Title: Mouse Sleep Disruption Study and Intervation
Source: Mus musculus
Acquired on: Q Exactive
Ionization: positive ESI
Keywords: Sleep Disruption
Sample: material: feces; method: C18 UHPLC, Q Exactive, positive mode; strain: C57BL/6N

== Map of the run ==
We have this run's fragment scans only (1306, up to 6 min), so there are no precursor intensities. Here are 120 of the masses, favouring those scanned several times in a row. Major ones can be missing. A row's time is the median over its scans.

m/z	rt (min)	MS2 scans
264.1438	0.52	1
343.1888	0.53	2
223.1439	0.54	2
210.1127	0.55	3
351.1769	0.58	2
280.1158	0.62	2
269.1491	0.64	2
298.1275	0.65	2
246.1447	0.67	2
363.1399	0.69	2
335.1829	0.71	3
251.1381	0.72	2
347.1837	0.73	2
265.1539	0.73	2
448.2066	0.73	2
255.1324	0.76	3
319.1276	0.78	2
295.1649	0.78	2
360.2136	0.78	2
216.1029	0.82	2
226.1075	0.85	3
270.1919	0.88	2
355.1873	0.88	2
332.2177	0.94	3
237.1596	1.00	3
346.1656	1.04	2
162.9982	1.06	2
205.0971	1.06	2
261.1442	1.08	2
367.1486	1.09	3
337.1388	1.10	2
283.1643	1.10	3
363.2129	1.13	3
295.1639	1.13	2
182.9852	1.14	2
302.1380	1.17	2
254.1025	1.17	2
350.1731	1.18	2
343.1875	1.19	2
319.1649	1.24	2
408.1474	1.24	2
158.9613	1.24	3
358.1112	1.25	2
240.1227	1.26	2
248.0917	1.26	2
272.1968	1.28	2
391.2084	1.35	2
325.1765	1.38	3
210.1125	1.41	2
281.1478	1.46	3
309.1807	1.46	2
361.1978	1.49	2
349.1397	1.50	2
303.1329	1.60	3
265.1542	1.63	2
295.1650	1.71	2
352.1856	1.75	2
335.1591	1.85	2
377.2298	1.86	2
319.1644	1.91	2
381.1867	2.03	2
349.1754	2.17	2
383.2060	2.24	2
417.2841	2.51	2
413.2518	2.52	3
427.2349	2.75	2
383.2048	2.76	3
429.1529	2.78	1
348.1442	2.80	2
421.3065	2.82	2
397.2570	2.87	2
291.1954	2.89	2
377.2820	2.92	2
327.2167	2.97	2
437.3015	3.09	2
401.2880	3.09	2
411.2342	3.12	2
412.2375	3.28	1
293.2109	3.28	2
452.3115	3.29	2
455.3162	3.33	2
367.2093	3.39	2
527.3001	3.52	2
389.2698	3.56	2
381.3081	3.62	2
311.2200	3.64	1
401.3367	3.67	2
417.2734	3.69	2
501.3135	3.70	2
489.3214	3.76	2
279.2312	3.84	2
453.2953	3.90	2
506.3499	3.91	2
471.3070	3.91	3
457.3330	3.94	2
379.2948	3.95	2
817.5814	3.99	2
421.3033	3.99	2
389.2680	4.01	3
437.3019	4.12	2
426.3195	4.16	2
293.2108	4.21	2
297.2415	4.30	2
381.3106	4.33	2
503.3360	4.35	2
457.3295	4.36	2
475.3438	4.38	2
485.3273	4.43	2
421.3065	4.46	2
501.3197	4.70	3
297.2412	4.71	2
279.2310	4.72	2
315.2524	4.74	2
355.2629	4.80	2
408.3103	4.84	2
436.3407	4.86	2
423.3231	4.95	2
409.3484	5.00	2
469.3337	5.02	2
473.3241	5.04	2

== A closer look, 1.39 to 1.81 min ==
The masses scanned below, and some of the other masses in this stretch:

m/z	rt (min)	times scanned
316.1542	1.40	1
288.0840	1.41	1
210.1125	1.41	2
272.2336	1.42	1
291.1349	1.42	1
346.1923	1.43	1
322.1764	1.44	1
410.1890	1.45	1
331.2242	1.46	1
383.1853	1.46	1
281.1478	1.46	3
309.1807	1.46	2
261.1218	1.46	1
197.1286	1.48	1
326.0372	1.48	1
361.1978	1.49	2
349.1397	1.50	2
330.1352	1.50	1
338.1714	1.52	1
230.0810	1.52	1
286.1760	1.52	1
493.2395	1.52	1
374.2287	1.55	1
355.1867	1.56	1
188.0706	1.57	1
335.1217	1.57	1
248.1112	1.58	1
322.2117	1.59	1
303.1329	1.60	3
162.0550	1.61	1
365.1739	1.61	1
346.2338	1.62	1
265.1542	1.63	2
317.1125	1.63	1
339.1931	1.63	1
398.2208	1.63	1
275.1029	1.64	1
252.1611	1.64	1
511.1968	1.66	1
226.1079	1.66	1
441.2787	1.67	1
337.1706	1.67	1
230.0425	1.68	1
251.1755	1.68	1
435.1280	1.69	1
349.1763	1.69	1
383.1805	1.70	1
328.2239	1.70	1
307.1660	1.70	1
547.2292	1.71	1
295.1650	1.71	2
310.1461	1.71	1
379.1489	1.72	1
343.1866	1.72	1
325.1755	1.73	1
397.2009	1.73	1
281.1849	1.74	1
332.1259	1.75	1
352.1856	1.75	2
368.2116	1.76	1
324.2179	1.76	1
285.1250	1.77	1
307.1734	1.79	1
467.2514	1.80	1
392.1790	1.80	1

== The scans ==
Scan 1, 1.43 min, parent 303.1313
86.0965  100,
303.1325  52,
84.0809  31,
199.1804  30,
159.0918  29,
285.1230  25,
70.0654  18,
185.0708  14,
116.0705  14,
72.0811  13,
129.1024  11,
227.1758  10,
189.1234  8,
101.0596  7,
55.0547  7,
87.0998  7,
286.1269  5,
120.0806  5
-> Ion formula probably C14H20N2NaO4+. This ion alone may not settle the call. (p = 0.89).
Annotated peaks: 303.1325 C14H20N2NaO4+ precursor | 189.1234 C8H17N2O3+ | 185.0708 C11H9N2O+ | 159.0918 C10H11N2+ | 129.1024 C6H13N2O+ | 120.0806 C8H10N+ | 116.0705 C5H10NO2+ | 101.0596 C5H9O2+ | 86.0965 C5H12N+ | 84.0809 C5H10N+ | 72.0811 C4H10N+ | 70.0654 C4H8N+ | 55.0547 C4H7+

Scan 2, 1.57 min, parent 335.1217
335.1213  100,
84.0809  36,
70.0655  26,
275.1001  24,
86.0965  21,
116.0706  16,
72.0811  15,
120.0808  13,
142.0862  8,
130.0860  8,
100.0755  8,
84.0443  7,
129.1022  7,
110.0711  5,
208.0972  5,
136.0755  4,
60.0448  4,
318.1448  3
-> Neutral losses: C2H4O2 to 275.1001. Small ions: 120.0808 C8H10N+, 116.0706 C5H10NO2+, 86.0965 C5H12N+, 84.0809 C5H10N+, 84.0443 C4H6NO+, 72.0811 C4H10N+, 70.0655 C4H8N+, 60.0448 C2H6NO+. No formula scored well. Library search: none.

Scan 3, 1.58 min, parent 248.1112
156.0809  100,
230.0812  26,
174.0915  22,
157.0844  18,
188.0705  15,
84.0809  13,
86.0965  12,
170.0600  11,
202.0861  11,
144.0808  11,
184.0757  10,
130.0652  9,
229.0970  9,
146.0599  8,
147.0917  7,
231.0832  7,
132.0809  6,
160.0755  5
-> Small ions: 156.0809 C11H10N+, 144.0808 C10H10N+, 132.0809 C9H10N+, 130.0652 C9H8N+, 86.0965 C5H12N+, 84.0809 C5H10N+. Formula candidates: C14H18NOS+, score 0.23. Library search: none.

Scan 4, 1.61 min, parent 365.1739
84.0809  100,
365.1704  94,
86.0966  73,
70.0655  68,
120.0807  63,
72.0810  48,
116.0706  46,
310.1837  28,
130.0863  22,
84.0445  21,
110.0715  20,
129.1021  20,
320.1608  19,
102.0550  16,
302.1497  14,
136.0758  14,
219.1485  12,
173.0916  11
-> Small ions: 173.0916 C7H13N2O3+, 120.0807 C8H10N+, 116.0706 C5H10NO2+, 102.0550 C4H8NO2+, 86.0966 C5H12N+, 84.0809 C5H10N+, 84.0445 C4H6NO+, 72.0810 C4H10N+, 70.0655 C4H8N+. No formula scored well. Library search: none.

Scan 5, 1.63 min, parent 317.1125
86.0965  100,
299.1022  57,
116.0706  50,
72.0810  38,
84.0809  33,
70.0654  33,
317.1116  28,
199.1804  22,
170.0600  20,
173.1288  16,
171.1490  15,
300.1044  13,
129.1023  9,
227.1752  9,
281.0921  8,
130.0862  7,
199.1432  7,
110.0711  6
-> Neutral losses: H2O to 299.1022. Formula candidates: C16H17N2O5+, score 0.89. Top candidate: [M+H]+ of C16H16N2O5. Under C16H17N2O5+: fragments: 299.1022 C16H15N2O4+, 281.0921 C16H13N2O3+, 170.0600 C11H8NO+, 116.0706 C5H10NO2+, 84.0809 C5H10N+, 72.0810 C4H10N+, 70.0654 C4H8N+. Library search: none.

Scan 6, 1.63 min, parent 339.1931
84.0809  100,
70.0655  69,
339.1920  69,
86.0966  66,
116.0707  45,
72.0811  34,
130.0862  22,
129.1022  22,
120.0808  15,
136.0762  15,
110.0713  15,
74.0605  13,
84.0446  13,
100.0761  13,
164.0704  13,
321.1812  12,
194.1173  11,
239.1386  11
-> C17H27N2O5+; most likely C17H26N2O5 as [M+H]+. No structure assigned. (p = 0.82).
Annotated peaks: 339.1920 C17H27N2O5+ precursor | 321.1812 C17H25N2O4+ (loss of H2O) | 239.1386 C12H19N2O3+ | 194.1173 C11H16NO2+ | 164.0704 C9H10NO2+ | 136.0762 C8H10NO+ | 129.1022 C6H13N2O+ | 120.0808 C8H10N+ | 116.0707 C5H10NO2+ | 100.0761 C5H10NO+ | 86.0966 C5H12N+ | 84.0809 C5H10N+ | 84.0446 C4H6NO+ | 74.0605 C3H8NO+ | 72.0811 C4H10N+ | 70.0655 C4H8N+

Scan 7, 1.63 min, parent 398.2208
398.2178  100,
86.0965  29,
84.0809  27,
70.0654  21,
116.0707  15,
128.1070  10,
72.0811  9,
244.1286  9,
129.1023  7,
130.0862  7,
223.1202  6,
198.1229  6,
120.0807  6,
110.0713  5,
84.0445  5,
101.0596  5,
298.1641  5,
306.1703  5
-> Small ions: 120.0807 C8H10N+, 116.0707 C5H10NO2+, 86.0965 C5H12N+, 84.0809 C5H10N+, 84.0445 C4H6NO+, 72.0811 C4H10N+, 70.0654 C4H8N+. No formula scored well. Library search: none.

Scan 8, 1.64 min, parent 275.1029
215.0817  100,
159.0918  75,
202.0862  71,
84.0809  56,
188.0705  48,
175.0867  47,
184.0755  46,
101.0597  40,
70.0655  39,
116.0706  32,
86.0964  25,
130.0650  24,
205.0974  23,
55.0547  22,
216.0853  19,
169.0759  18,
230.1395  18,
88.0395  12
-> Neutral losses: C2H4O2 to 215.0817. Formula candidates: C14H15N2O4+, score 0.58. Top candidate: [M+H]+ of C14H14N2O4. Under C14H15N2O4+: peaks explained: 215.0817 C12H11N2O2+, 205.0974 C11H13N2O2+, 202.0862 C12H12NO2+, 188.0705 C11H10NO2+, 184.0755 C12H10NO+, 175.0867 C10H11N2O+, 169.0759 C11H9N2+, 159.0918 C10H11N2+, 130.0650 C9H8N+, 116.0706 C5H10NO2+, 101.0597 C5H9O2+, 88.0395 C3H6NO2+, 84.0809 C5H10N+, 70.0655 C4H8N+, 55.0547 C4H7+. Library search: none.

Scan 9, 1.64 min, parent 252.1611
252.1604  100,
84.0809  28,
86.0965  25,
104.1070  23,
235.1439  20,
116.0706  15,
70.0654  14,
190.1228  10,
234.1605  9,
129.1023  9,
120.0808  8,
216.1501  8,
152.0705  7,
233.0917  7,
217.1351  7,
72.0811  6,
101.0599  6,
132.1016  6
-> Small ions: 120.0808 C8H10N+, 116.0706 C5H10NO2+, 104.1070 C5H14NO+, 86.0965 C5H12N+, 84.0809 C5H10N+, 72.0811 C4H10N+, 70.0654 C4H8N+. No formula scored well. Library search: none.

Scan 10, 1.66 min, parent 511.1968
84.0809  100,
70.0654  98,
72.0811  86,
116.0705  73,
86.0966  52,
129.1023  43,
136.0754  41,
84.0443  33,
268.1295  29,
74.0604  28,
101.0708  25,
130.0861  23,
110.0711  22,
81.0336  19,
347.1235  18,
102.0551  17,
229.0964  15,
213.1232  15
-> Small ions: 116.0705 C5H10NO2+, 102.0551 C4H8NO2+, 101.0708 C4H9N2O+, 86.0966 C5H12N+, 84.0809 C5H10N+, 84.0443 C4H6NO+, 74.0604 C3H8NO+, 72.0811 C4H10N+, 70.0654 C4H8N+. No formula scored well. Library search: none.

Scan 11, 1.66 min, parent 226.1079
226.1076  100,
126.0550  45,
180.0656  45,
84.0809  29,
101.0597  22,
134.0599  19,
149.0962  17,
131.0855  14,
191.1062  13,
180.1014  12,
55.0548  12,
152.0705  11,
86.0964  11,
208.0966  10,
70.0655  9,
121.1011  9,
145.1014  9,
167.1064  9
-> C11H16NO4+; most likely C11H15NO4 as [M+H]+. No structure assigned. (p = 0.80).
Annotated peaks: 226.1076 C11H16NO4+ precursor | 208.0966 C11H14NO3+ (loss of H2O) | 180.1014 C10H14NO2+ (loss of CH2O2) | 180.0656 C9H10NO3+ (loss of C2H6O) | 167.1064 C10H15O2+ (loss of CHNO2) | 152.0705 C8H10NO2+ (loss of C3H6O2) | 149.0962 C10H13O+ (loss of CH3NO3) | 134.0599 C8H8NO+ (loss of C3H8O3) | 131.0855 C10H11+ (loss of CH5NO4) | 126.0550 C6H8NO2+ | 121.1011 C9H13+ | 101.0597 C5H9O2+ | 86.0964 C5H12N+ | 84.0809 C5H10N+ | 70.0655 C4H8N+ | 55.0548 C4H7+

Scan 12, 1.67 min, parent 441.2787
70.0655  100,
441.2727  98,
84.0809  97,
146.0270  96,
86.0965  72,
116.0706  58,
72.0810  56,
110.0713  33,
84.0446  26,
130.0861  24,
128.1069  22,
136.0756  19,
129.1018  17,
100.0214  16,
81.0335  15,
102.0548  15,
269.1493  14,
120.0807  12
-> Small ions: 120.0807 C8H10N+, 116.0706 C5H10NO2+, 102.0548 C4H8NO2+, 86.0965 C5H12N+, 84.0809 C5H10N+, 84.0446 C4H6NO+, 72.0810 C4H10N+, 70.0655 C4H8N+. Formula candidates: C23H41N2O4S+, score 0.17. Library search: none.

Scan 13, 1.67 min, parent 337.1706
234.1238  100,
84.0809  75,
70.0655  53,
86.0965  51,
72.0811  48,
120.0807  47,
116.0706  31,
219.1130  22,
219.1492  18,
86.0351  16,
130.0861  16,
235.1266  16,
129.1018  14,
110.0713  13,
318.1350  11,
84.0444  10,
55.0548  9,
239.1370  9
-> Small ions: 120.0807 C8H10N+, 116.0706 C5H10NO2+, 86.0965 C5H12N+, 84.0809 C5H10N+, 84.0444 C4H6NO+, 72.0811 C4H10N+, 70.0655 C4H8N+, 55.0548 C4H7+. No formula scored well. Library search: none.

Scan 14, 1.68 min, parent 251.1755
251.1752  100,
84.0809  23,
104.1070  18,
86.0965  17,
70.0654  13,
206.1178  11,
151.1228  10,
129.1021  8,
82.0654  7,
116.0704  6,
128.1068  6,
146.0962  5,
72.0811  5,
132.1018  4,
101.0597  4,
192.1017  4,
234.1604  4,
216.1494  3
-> Neutral losses: C2H7N to 206.1178, C3H9N to 192.1017. Small ions: 151.1228 C9H15N2+, 146.0962 C10H12N+, 116.0704 C5H10NO2+, 104.1070 C5H14NO+, 86.0965 C5H12N+, 84.0809 C5H10N+, 82.0654 C5H8N+, 72.0811 C4H10N+, 70.0654 C4H8N+. Formula candidates: C14H23N2O2+, score 0.31. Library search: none.

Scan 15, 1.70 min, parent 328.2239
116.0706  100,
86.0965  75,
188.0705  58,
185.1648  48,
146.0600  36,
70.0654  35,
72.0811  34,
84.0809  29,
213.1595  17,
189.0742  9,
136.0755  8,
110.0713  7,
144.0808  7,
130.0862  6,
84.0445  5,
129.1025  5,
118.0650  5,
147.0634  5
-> C16H30N3O4+; most likely C16H29N3O4 as [M+H]+. No structure assigned. (p = 0.93).
Structure candidates for C16H29N3O4 [M+H]+, most likely first: 10% Ile-Val-Pro, CCC(C)C(N)C(=O)NC(C(=O)N1CCCC1C(=O)O)C(C)C | 8% Val-Ile-Pro, CCC(C)C(NC(=O)C(N)C(C)C)C(=O)N1CCCC1C(=O)O | 6% Leu-Val-Pro, CC(C)CC(N)C(=O)NC(C(=O)N1CCCC1C(=O)O)C(C)C | 4% Val-Leu-Pro, CC(C)CC(NC(=O)C(N)C(C)C)C(=O)N1CCCC1C(=O)O | 72% not listed
Annotated peaks: 213.1595 C11H21N2O2+ | 185.1648 C10H21N2O+ | 146.0600 C9H8NO+ | 144.0808 C10H10N+ | 136.0755 C8H10NO+ | 129.1025 C6H13N2O+ | 118.0650 C8H8N+ | 116.0706 C5H10NO2+ | 110.0713 C5H8N3+ | 86.0965 C5H12N+ | 84.0809 C5H10N+ | 84.0445 C4H6NO+ | 72.0811 C4H10N+ | 70.0654 C4H8N+

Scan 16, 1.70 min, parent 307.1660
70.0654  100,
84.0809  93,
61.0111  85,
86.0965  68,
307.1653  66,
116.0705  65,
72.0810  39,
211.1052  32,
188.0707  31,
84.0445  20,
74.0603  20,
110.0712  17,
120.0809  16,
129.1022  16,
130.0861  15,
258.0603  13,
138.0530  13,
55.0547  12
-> Ion formula probably C16H23N2O4+. The call may need more than this one scan. (p = 0.68).
Annotated peaks: 307.1653 C16H23N2O4+ precursor | 188.0707 C11H10NO2+ | 129.1022 C6H13N2O+ | 120.0809 C8H10N+ | 116.0705 C5H10NO2+ | 86.0965 C5H12N+ | 84.0809 C5H10N+ | 84.0445 C4H6NO+ | 74.0603 C3H8NO+ | 72.0810 C4H10N+ | 70.0654 C4H8N+ | 55.0547 C4H7+

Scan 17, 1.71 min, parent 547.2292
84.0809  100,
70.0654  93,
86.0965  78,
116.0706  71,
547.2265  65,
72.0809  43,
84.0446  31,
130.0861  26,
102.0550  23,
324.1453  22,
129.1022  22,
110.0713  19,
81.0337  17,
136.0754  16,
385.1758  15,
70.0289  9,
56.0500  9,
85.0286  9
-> Neutral losses: C6H10O5 to 385.1758. Small ions: 116.0706 C5H10NO2+, 102.0550 C4H8NO2+, 86.0965 C5H12N+, 85.0286 C4H5O2+, 84.0809 C5H10N+, 84.0446 C4H6NO+, 81.0337 C5H5O+, 72.0809 C4H10N+, 70.0654 C4H8N+, 70.0289 C3H4NO+, 56.0500 C3H6N+. No formula scored well. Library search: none.

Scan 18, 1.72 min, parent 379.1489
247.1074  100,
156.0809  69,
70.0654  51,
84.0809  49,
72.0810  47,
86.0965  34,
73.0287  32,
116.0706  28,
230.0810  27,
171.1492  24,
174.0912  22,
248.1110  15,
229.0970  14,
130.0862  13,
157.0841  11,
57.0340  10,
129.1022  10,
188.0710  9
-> Neutral losses: C5H8O4 to 247.1074. Small ions: 156.0809 C11H10N+, 116.0706 C5H10NO2+, 86.0965 C5H12N+, 84.0809 C5H10N+, 73.0287 C3H5O2+, 72.0810 C4H10N+, 70.0654 C4H8N+, 57.0340 C3H5O+. Formula candidates: C18H23N2O7+, score 0.39. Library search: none.

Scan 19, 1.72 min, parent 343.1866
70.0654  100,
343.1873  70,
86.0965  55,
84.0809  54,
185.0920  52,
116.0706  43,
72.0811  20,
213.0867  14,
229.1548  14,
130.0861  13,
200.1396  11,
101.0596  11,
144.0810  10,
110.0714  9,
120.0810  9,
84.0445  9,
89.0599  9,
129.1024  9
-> Ion formula probably C16H27N2O6+. (p = 0.65).
Annotated peaks: 343.1873 C16H27N2O6+ precursor | 229.1548 C11H21N2O3+ | 213.0867 C9H13N2O4+ | 185.0920 C8H13N2O3+ | 144.0810 C10H10N+ | 129.1024 C6H13N2O+ | 120.0810 C8H10N+ | 116.0706 C5H10NO2+ | 101.0596 C5H9O2+ | 89.0599 C4H9O2+ | 86.0965 C5H12N+ | 84.0809 C5H10N+ | 84.0445 C4H6NO+ | 72.0811 C4H10N+ | 70.0654 C4H8N+

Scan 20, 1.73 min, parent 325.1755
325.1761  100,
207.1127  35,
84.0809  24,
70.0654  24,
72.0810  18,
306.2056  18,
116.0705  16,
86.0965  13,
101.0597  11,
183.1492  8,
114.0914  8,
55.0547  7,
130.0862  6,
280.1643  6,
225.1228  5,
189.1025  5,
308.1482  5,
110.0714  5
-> Ion formula probably C16H25N2O5+. The call may need more than this one scan. (p = 0.75).
Annotated peaks: 325.1761 C16H25N2O5+ precursor | 308.1482 C16H22NO5+ (loss of NH3) | 225.1228 C11H17N2O3+ | 207.1127 C11H15N2O2+ | 189.1025 C11H13N2O+ | 183.1492 C10H19N2O+ | 116.0705 C5H10NO2+ | 114.0914 C6H12NO+ | 101.0597 C5H9O2+ | 86.0965 C5H12N+ | 84.0809 C5H10N+ | 72.0810 C4H10N+ | 70.0654 C4H8N+ | 55.0547 C4H7+

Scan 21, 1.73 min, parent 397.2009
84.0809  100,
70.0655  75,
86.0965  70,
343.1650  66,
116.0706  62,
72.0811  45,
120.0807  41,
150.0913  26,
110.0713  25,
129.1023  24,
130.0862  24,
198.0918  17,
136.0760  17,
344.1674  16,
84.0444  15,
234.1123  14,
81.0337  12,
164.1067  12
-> Small ions: 136.0760 C8H10NO+, 120.0807 C8H10N+, 116.0706 C5H10NO2+, 86.0965 C5H12N+, 84.0809 C5H10N+, 84.0444 C4H6NO+, 81.0337 C5H5O+, 72.0811 C4H10N+, 70.0655 C4H8N+. No formula scored well. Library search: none.

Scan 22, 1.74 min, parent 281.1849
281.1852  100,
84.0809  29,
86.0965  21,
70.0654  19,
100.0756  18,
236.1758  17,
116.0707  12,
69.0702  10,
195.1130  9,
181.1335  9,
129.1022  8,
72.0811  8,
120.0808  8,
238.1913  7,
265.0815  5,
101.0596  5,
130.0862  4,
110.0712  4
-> Ion formula probably C15H25N2O3+. (p = 0.76).
Annotated peaks: 281.1852 C15H25N2O3+ precursor | 195.1130 C10H15N2O2+ (loss of C5H10O) | 181.1335 C10H17N2O+ | 129.1022 C6H13N2O+ | 120.0808 C8H10N+ | 116.0707 C5H10NO2+ | 101.0596 C5H9O2+ | 100.0756 C5H10NO+ | 86.0965 C5H12N+ | 84.0809 C5H10N+ | 72.0811 C4H10N+ | 70.0654 C4H8N+ | 69.0702 C5H9+

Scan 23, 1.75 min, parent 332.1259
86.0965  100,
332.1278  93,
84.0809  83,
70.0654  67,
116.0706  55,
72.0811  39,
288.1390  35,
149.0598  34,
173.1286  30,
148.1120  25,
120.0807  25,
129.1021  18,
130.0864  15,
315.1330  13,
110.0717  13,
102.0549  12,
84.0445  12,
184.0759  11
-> Small ions: 148.1120 C10H14N+, 120.0807 C8H10N+, 116.0706 C5H10NO2+, 102.0549 C4H8NO2+, 86.0965 C5H12N+, 84.0809 C5H10N+, 84.0445 C4H6NO+, 72.0811 C4H10N+, 70.0654 C4H8N+. Formula candidates: C21H18NO3+, score 0.09. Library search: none.

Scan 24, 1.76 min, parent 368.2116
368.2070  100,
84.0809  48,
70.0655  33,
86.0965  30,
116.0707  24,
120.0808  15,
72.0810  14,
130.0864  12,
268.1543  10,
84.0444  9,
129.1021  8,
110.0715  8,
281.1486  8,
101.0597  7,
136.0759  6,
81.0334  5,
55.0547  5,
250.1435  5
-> Small ions: 136.0759 C8H10NO+, 120.0808 C8H10N+, 116.0707 C5H10NO2+, 86.0965 C5H12N+, 84.0809 C5H10N+, 84.0444 C4H6NO+, 72.0810 C4H10N+, 70.0655 C4H8N+, 55.0547 C4H7+. No formula scored well. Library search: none.

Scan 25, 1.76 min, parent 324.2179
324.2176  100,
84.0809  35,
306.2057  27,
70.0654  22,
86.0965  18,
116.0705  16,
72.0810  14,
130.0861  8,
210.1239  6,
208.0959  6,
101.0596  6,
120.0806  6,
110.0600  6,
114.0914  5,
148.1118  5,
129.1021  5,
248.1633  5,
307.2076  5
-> Ion formula probably C18H30NO4+. This scan alone may not settle the call. (p = 0.86).
Annotated peaks: 324.2176 C18H30NO4+ precursor | 306.2057 C18H28NO3+ (loss of H2O) | 248.1633 C15H22NO2+ (loss of C3H8O2) | 210.1239 C12H18O3+• | 208.0959 C11H14NO3+ | 148.1118 C10H14N+ | 120.0806 C8H10N+ | 116.0705 C5H10NO2+ | 114.0914 C6H12NO+ | 110.0600 C6H8NO+ | 101.0596 C5H9O2+ | 86.0965 C5H12N+ | 84.0809 C5H10N+ | 72.0810 C4H10N+ | 70.0654 C4H8N+

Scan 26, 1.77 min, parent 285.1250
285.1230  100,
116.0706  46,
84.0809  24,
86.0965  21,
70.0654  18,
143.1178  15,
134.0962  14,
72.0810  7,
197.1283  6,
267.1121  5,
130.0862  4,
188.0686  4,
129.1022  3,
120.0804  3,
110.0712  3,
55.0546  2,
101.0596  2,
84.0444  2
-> Small ions: 134.0962 C9H12N+, 120.0804 C8H10N+, 116.0706 C5H10NO2+, 86.0965 C5H12N+, 84.0809 C5H10N+, 72.0810 C4H10N+, 70.0654 C4H8N+, 55.0546 C4H7+. Formula candidates: C13H21N2O3S+, score 0.18. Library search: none.

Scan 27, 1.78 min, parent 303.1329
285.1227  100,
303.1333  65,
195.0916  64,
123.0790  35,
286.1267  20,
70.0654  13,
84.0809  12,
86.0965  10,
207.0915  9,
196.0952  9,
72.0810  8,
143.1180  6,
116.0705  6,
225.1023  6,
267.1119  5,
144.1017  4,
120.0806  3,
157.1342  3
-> Tentatively Aspergillspin B, OCC(O)C(O)CC(O)c1nccc2c1[nH]c1ccccc12 (C16H18N2O4, [M+H]+). (p = 0.60).
Structure candidates for C16H18N2O4 [M+H]+, most likely first: 60% Aspergillspin B, OCC(O)C(O)CC(O)c1nccc2c1[nH]c1ccccc12 | 40% not listed
Annotated peaks: 303.1333 C16H19N2O4+ precursor | 285.1227 C16H17N2O3+ (loss of H2O) | 267.1119 C16H15N2O2+ (loss of 2 H2O) | 225.1023 C14H13N2O+ (loss of C2H6O3) | 207.0915 C14H11N2+ | 195.0916 C13H11N2+ | 116.0705 C5H10NO2+ | 86.0965 C5H12N+ | 84.0809 C5H10N+ | 72.0810 C4H10N+ | 70.0654 C4H8N+

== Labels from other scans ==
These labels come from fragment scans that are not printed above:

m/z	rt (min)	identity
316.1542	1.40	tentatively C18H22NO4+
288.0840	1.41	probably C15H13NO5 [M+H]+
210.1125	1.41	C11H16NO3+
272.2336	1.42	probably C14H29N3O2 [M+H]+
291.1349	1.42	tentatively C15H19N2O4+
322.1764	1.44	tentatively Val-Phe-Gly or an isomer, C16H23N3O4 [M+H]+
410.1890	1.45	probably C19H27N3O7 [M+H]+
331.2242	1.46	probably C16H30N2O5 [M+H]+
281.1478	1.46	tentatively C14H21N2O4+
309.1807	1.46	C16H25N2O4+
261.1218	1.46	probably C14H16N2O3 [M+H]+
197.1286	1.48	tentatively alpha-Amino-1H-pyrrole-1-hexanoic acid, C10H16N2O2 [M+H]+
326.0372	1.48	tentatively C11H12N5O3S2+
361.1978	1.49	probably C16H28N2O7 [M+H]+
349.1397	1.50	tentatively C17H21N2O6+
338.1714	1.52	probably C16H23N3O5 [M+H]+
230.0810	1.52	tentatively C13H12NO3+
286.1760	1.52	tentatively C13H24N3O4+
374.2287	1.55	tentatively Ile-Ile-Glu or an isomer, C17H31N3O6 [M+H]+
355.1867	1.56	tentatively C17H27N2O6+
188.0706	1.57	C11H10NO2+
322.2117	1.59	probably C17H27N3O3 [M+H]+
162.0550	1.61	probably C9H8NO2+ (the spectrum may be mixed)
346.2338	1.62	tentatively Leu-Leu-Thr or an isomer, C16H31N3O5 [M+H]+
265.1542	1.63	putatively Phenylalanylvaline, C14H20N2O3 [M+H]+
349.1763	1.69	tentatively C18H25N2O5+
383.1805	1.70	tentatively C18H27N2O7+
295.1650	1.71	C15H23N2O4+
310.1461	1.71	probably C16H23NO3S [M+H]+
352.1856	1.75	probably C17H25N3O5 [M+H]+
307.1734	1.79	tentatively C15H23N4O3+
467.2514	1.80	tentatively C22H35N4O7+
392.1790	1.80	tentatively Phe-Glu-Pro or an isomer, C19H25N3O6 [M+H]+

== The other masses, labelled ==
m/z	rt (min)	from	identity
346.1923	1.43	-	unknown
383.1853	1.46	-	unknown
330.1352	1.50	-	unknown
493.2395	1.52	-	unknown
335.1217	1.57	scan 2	unknown
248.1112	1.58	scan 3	unknown
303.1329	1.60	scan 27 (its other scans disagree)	tentatively Aspergillspin B, C16H18N2O4 [M+H]+
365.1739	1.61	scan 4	unknown
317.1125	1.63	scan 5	unknown
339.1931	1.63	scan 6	probably C17H26N2O5 [M+H]+
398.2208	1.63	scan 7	unknown
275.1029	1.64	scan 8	unknown
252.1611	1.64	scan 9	unknown
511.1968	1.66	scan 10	unknown
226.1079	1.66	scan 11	probably C11H15NO4 [M+H]+
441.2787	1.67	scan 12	unknown
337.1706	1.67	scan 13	unknown
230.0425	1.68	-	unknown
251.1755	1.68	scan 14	unknown
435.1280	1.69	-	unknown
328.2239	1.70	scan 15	probably C16H29N3O4 [M+H]+
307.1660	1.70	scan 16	tentatively C16H23N2O4+
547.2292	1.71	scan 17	unknown
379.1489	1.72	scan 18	unknown
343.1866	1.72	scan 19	tentatively C16H27N2O6+
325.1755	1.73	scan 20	tentatively C16H25N2O5+
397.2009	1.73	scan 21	unknown
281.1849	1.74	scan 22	tentatively C15H25N2O3+
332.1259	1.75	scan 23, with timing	probably [M+Na]+ of the molecule that gives 310.1461 (C16H23NO3S)
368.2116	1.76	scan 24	unknown
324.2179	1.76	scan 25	tentatively C18H30NO4+
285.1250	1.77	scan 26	unknown

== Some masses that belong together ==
- At 1.71 min, 2 masses probably come from one molecule, C16H23NO3S: 310.1461 [M+H]+ and 332.1259 [M+Na]+.